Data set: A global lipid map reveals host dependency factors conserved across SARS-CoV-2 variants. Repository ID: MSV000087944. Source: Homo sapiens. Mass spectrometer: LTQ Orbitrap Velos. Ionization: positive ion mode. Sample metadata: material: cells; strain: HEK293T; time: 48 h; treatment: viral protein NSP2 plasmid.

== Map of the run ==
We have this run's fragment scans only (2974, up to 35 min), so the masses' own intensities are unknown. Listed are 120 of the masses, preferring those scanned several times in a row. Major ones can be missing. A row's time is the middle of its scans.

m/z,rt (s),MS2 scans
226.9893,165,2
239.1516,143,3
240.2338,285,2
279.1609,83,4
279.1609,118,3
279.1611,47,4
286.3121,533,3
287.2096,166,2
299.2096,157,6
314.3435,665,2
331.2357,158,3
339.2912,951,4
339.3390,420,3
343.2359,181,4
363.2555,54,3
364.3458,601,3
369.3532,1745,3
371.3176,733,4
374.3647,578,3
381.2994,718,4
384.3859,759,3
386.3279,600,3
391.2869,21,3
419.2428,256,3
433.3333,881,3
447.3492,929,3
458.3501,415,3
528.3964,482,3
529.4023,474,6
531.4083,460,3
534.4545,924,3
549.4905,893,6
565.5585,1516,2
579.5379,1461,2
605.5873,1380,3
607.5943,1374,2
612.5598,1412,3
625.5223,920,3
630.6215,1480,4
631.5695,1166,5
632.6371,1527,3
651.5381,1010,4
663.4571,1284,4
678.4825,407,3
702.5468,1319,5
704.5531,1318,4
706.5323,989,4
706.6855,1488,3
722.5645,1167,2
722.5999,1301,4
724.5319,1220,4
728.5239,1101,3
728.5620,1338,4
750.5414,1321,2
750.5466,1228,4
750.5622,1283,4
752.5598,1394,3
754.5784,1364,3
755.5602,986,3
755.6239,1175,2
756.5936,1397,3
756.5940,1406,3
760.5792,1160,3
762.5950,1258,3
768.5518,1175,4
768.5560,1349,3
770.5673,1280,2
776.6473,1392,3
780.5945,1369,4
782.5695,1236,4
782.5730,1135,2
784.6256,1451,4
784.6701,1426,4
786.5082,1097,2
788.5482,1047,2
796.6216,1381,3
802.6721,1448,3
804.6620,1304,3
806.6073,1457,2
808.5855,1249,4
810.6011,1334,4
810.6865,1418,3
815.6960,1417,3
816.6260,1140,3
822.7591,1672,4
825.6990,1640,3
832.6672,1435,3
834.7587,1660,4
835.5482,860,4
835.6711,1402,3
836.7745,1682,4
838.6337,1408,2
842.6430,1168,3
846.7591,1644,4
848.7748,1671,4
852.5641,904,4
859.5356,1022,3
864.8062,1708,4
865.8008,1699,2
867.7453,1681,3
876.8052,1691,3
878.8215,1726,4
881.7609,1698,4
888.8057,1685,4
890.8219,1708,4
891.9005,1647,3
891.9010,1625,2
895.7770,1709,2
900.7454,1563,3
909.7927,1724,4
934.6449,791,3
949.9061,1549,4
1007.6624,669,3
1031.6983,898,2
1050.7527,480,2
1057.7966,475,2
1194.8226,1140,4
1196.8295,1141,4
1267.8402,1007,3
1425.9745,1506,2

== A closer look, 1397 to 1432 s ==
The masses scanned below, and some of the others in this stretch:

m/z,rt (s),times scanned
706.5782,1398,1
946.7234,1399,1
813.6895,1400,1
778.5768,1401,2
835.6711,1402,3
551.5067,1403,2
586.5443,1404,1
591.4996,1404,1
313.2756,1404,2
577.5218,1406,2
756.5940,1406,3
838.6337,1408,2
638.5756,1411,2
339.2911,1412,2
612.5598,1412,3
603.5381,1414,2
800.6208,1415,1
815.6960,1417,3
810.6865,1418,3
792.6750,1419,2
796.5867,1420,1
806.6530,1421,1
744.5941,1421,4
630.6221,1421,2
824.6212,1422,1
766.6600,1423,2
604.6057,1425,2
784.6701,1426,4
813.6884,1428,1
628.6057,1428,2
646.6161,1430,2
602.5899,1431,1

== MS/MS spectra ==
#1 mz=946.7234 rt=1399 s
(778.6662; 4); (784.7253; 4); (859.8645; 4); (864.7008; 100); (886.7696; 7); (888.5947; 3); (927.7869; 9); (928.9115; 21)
Tentative composition C52H100NO13+.

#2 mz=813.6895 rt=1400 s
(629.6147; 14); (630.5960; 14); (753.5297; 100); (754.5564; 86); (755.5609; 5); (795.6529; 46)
Tentative composition C47H94N2O6P+. A better scan would help confirm this. Some main peaks are unassigned, so the spectrum may be mixed.

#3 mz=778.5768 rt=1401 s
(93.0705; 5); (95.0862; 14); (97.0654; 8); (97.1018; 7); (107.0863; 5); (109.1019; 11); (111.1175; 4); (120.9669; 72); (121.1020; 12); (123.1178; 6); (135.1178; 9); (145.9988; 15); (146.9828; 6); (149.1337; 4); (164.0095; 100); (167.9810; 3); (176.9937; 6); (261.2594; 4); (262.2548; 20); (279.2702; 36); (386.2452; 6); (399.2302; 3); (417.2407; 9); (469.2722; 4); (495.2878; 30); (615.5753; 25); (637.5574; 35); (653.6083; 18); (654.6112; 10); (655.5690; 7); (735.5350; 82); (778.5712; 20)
Likely formula C43H82NO7P ([M+Na]+, ion C43H82NNaO7P+). Confidence 0.78. Class: Glycerophospholipids.
Peak formulas, by exact mass:
778.5712: C43H82NNaO7P+ precursor
735.5350: C41H77NaO7P+ (loss of C2H5N)
655.5690: C41H76NaO4+
615.5753: C41H75O3+
495.2878: C25H45NaO6P+
386.2452: C18H38NNaO4P+
279.2702: C19H35O+
262.2548: C18H32N+
261.2594: C19H33+
176.9937: C3H7NaO5P+
164.0095: C2H8NNaO4P+
146.9828: C2H5NaO4P+
145.9988: C2H6NNaO3P+
135.1178: C10H15+
123.1178: C9H15+
121.1020: C9H13+
109.1019: C8H13+
107.0863: C8H11+
97.1018: C7H13+
97.0654: C6H9O+
95.0862: C7H11+
93.0705: C7H9+

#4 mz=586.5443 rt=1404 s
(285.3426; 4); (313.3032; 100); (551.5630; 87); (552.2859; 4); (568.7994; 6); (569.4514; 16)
Tentative composition C35H72NO5+. A better scan would help confirm this. Some main peaks are unassigned, so the spectrum may be mixed.

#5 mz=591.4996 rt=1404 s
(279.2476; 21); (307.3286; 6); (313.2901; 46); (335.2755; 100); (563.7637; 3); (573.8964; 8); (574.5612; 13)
Composition C35H68NaO5+; not identified further. This ion alone may not settle the call.

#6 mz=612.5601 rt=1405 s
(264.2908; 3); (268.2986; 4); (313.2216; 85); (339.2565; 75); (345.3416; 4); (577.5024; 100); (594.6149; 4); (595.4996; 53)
Composition C37H74NO5+; not identified further. A better scan would help confirm this.

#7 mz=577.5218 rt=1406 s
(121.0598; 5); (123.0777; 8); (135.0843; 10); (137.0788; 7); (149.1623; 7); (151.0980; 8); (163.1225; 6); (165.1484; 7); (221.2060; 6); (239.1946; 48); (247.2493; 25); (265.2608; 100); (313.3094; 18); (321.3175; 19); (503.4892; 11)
Tentative composition C37H69O4+. Some main peaks are unassigned, so the spectrum may be mixed.

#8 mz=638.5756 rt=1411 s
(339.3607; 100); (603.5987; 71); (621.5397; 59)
Tentative composition C39H76NO5+.

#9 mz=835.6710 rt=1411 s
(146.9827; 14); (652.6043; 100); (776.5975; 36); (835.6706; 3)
[M+Na]+ of SM 42:2;O2, C47H93N2O6P. Confidence 0.95.
Peak formulas, by exact mass:
835.6706: C47H93N2NaO6P+ precursor
776.5975: C44H84NNaO6P+ (loss of C3H9N)
146.9827: C2H5NaO4P+

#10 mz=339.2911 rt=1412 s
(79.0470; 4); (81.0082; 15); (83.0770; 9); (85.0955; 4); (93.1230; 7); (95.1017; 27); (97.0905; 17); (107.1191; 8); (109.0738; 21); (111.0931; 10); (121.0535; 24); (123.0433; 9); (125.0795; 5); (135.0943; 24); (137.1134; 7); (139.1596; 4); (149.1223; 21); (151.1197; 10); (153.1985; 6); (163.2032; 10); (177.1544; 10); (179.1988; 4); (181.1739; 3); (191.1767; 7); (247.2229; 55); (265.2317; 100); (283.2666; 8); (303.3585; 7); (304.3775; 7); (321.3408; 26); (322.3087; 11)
Composition C21H39O3+; not identified further. A better scan would help confirm this. Some main peaks are unassigned, so the spectrum may be mixed.

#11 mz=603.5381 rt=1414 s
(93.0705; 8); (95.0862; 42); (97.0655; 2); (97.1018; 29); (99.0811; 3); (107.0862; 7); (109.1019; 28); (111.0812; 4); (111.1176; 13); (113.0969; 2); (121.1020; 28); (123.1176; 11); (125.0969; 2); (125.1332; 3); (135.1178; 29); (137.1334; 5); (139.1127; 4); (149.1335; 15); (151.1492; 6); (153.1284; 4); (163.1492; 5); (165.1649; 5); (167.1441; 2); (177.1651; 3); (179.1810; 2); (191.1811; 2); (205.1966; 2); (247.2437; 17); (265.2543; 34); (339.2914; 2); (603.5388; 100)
Composition C39H71O4+; not identified further. Confidence 1.00. Class: Glycerolipids.
Peak formulas, by exact mass:
603.5388: C39H71O4+ precursor
339.2914: C21H39O3+
265.2543: C18H33O+
247.2437: C18H31+
205.1966: C15H25+
191.1811: C14H23+
177.1651: C13H21+
167.1441: C11H19O+
165.1649: C12H21+
163.1492: C12H19+
153.1284: C10H17O+
151.1492: C11H19+
149.1335: C11H17+
139.1127: C9H15O+
137.1334: C10H17+
135.1178: C10H15+
125.1332: C9H17+
125.0969: C8H13O+
123.1176: C9H15+
121.1020: C9H13+
113.0969: C7H13O+
111.1176: C8H15+
111.0812: C7H11O+
109.1019: C8H13+
107.0862: C8H11+
99.0811: C6H11O+
97.1018: C7H13+
97.0655: C6H9O+
95.0862: C7H11+
93.0705: C7H9+

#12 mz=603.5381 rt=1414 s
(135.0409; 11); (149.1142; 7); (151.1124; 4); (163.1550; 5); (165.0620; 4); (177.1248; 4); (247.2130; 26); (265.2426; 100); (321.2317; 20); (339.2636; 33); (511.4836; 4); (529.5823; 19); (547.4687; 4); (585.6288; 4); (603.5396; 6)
Tentative composition C39H71O4+. A better scan would help confirm this. Some main peaks are unassigned, so the spectrum may be mixed.

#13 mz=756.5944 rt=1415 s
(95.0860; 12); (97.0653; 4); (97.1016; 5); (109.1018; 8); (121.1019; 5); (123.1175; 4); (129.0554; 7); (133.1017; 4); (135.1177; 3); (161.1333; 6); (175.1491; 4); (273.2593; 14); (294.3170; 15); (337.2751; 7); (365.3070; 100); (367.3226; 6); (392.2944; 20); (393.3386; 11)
Composition C43H83NO7P+; not identified further. Confidence 1.00. Class: Glycerophospholipids.
Peak formulas, by exact mass:
393.3386: C25H45O3+
392.2944: C20H43NO4P+
367.3226: C23H43O3+
365.3070: C23H41O3+
337.2751: C21H37O3+
294.3170: C20H40N+
273.2593: C20H33+
161.1333: C12H17+
129.0554: C6H9O3+
123.1175: C9H15+
121.1019: C9H13+
109.1018: C8H13+
97.1016: C7H13+
95.0860: C7H11+

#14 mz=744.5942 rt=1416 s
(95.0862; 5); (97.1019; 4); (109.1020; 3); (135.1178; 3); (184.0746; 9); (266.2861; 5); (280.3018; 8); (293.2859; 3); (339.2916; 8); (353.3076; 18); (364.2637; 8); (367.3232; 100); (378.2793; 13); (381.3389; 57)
Likely formula C42H82NO7P ([M+H]+, ion C42H83NO7P+). Confidence 1.00. Class: Glycerophospholipids.
Peak formulas, by exact mass:
381.3389: C24H45O3+
378.2793: C19H41NO4P+
367.3232: C23H43O3+
364.2637: C18H39NO4P+
353.3076: C22H41O3+
339.2916: C21H39O3+
280.3018: C19H38N+
266.2861: C18H36N+
184.0746: C5H15NO4P+
95.0862: C7H11+

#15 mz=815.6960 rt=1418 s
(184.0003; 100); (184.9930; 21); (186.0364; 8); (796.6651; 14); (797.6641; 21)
Tentative composition C47H94N2O6P+. What was isolated is the M+2 isotope of that ion.

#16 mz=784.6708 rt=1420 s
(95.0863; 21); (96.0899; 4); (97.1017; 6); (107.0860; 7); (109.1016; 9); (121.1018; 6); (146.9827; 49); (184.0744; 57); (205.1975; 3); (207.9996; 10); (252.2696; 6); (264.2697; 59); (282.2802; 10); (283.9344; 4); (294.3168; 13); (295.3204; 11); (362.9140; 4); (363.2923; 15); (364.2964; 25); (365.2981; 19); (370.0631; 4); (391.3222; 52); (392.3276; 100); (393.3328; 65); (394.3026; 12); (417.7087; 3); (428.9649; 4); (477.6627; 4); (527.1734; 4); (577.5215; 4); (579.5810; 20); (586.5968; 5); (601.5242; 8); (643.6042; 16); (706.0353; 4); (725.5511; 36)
Fragments are those of a hexosylceramide. Mass fits HexCer 18:1;O2/22:0, C46H89NO8, as [M+H]+. Double-bond positions are not determined.
Peak formulas, by exact mass:
643.6042: C43H79O3+
586.5968: C40H76NO+
577.5215: C37H69O4+
391.3222: C25H43O3+
363.2923: C23H39O3+
294.3168: C20H40N+
282.2802: C18H36NO+
264.2697: C18H34N+
252.2696: C17H34N+
121.1018: C9H13+
109.1016: C8H13+
107.0860: C8H11+
97.1017: C7H13+
95.0863: C7H11+

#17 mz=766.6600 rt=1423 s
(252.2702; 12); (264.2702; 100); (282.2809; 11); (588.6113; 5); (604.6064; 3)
Likely formula C46H89NO8 ([M+H-H2O]+, ion C46H88NO7+). Confidence 0.99. Class: Sphingolipids.
Peak formulas, by exact mass:
588.6113: C40H78NO+
282.2809: C18H36NO+
264.2702: C18H34N+
252.2702: C17H34N+

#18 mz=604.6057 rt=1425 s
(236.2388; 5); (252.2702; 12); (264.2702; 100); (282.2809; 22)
[M+H-H2O]+ of Cer 18:1;O2/22:0, C40H79NO3 (rule-based lipid annotation).
Peak formulas, by exact mass:
282.2809: C18H36NO+
264.2702: C18H34N+
252.2702: C17H34N+
236.2388: C16H30N+

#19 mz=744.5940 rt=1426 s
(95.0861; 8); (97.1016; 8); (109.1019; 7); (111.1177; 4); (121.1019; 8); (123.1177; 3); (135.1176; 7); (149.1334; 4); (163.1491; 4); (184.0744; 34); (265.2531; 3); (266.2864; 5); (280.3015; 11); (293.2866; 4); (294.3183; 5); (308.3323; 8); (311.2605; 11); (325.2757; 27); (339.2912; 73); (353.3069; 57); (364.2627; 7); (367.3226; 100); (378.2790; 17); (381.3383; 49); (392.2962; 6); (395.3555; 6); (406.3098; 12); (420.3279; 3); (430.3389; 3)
Likely formula C42H82NO7P ([M+H]+, ion C42H83NO7P+). Confidence 0.99. Class: Glycerophospholipids.
Peak formulas, by exact mass:
406.3098: C21H45NO4P+
395.3555: C25H47O3+
392.2962: C27H38NO+
381.3383: C24H45O3+
378.2790: C19H41NO4P+
367.3226: C23H43O3+
364.2627: C18H39NO4P+
353.3069: C22H41O3+
339.2912: C21H39O3+
325.2757: C20H37O3+
311.2605: C19H35O3+
308.3323: C21H42N+
294.3183: C20H40N+
280.3015: C19H38N+
266.2864: C18H36N+
184.0744: C5H15NO4P+
135.1176: C10H15+
121.1019: C9H13+
109.1019: C8H13+
97.1016: C7H13+
95.0861: C7H11+

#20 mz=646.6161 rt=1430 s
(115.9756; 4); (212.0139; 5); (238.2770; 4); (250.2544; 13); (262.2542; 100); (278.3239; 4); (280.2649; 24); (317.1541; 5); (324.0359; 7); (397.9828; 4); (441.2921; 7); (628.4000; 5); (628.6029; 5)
Likely formula C42H79NO3 ([M+H]+, ion C42H80NO3+). Confidence 0.94. Class: Fatty Acyls.
Peak formulas, by exact mass:
280.2649: C18H34NO+
262.2542: C18H32N+
250.2544: C17H32N+

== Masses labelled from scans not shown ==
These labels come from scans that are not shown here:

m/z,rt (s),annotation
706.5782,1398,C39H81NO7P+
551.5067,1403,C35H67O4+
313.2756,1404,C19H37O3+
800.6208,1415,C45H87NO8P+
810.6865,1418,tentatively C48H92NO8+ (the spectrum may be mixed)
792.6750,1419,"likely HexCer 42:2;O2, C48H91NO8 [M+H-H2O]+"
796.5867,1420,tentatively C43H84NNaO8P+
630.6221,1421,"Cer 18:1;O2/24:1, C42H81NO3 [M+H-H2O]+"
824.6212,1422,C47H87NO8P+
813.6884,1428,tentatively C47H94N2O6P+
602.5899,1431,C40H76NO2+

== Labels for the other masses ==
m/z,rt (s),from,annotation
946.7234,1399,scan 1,tentatively C52H100NO13+
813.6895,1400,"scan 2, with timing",probably [M+H]+ of the molecule that gives 835.6711 (SM 42:2;O2)
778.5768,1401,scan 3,probably C43H82NO7P [M+Na]+
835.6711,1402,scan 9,"SM 42:2;O2, C47H93N2O6P [M+Na]+"
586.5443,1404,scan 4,tentatively C35H72NO5+ (the spectrum may be mixed)
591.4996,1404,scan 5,probably C35H68NaO5+
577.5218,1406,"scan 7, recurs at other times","tentatively C37H69O4+ (the spectrum may be mixed) (perhaps background, or a peak's tail)"
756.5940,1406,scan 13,C43H83NO7P+
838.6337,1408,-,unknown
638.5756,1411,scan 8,tentatively C39H76NO5+
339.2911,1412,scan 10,probably C21H39O3+ (the spectrum may be mixed)
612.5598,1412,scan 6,probably C37H74NO5+
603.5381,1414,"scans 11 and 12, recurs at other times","C39H71O4+ (perhaps background, or a peak's tail)"
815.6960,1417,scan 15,perhaps an isotope peak of C47H94N2O6P+
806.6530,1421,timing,probably [M+Na]+ of the molecule that gives 784.6701 (HexCer 18:1;O2/22:0)
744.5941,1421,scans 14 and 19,probably C42H82NO7P [M+H]+
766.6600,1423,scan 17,probably C46H89NO8 [M+H-H2O]+
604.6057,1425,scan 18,"Cer 18:1;O2/22:0, C40H79NO3 [M+H-H2O]+"
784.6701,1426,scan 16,"HexCer 18:1;O2/22:0, C46H89NO8 [M+H]+"
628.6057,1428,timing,probably [M+H-H2O]+ of the molecule that gives 646.6161 (C42H79NO3)
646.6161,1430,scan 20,probably C42H79NO3 [M+H]+

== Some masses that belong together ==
- At 1402 s, 2 masses probably come from one molecule, SM 42:2;O2 (C47H93N2O6P): 835.6711 [M+Na]+ and 813.6895 [M+H]+.
- At 1426 s, 2 masses probably come from one molecule, HexCer 18:1;O2/22:0 (C46H89NO8): 784.6701 [M+H]+ and 806.6530 [M+Na]+.
- At 1430 s, 2 masses probably come from one molecule, C42H79NO3: 646.6161 [M+H]+ and 628.6057 [M+H-H2O]+.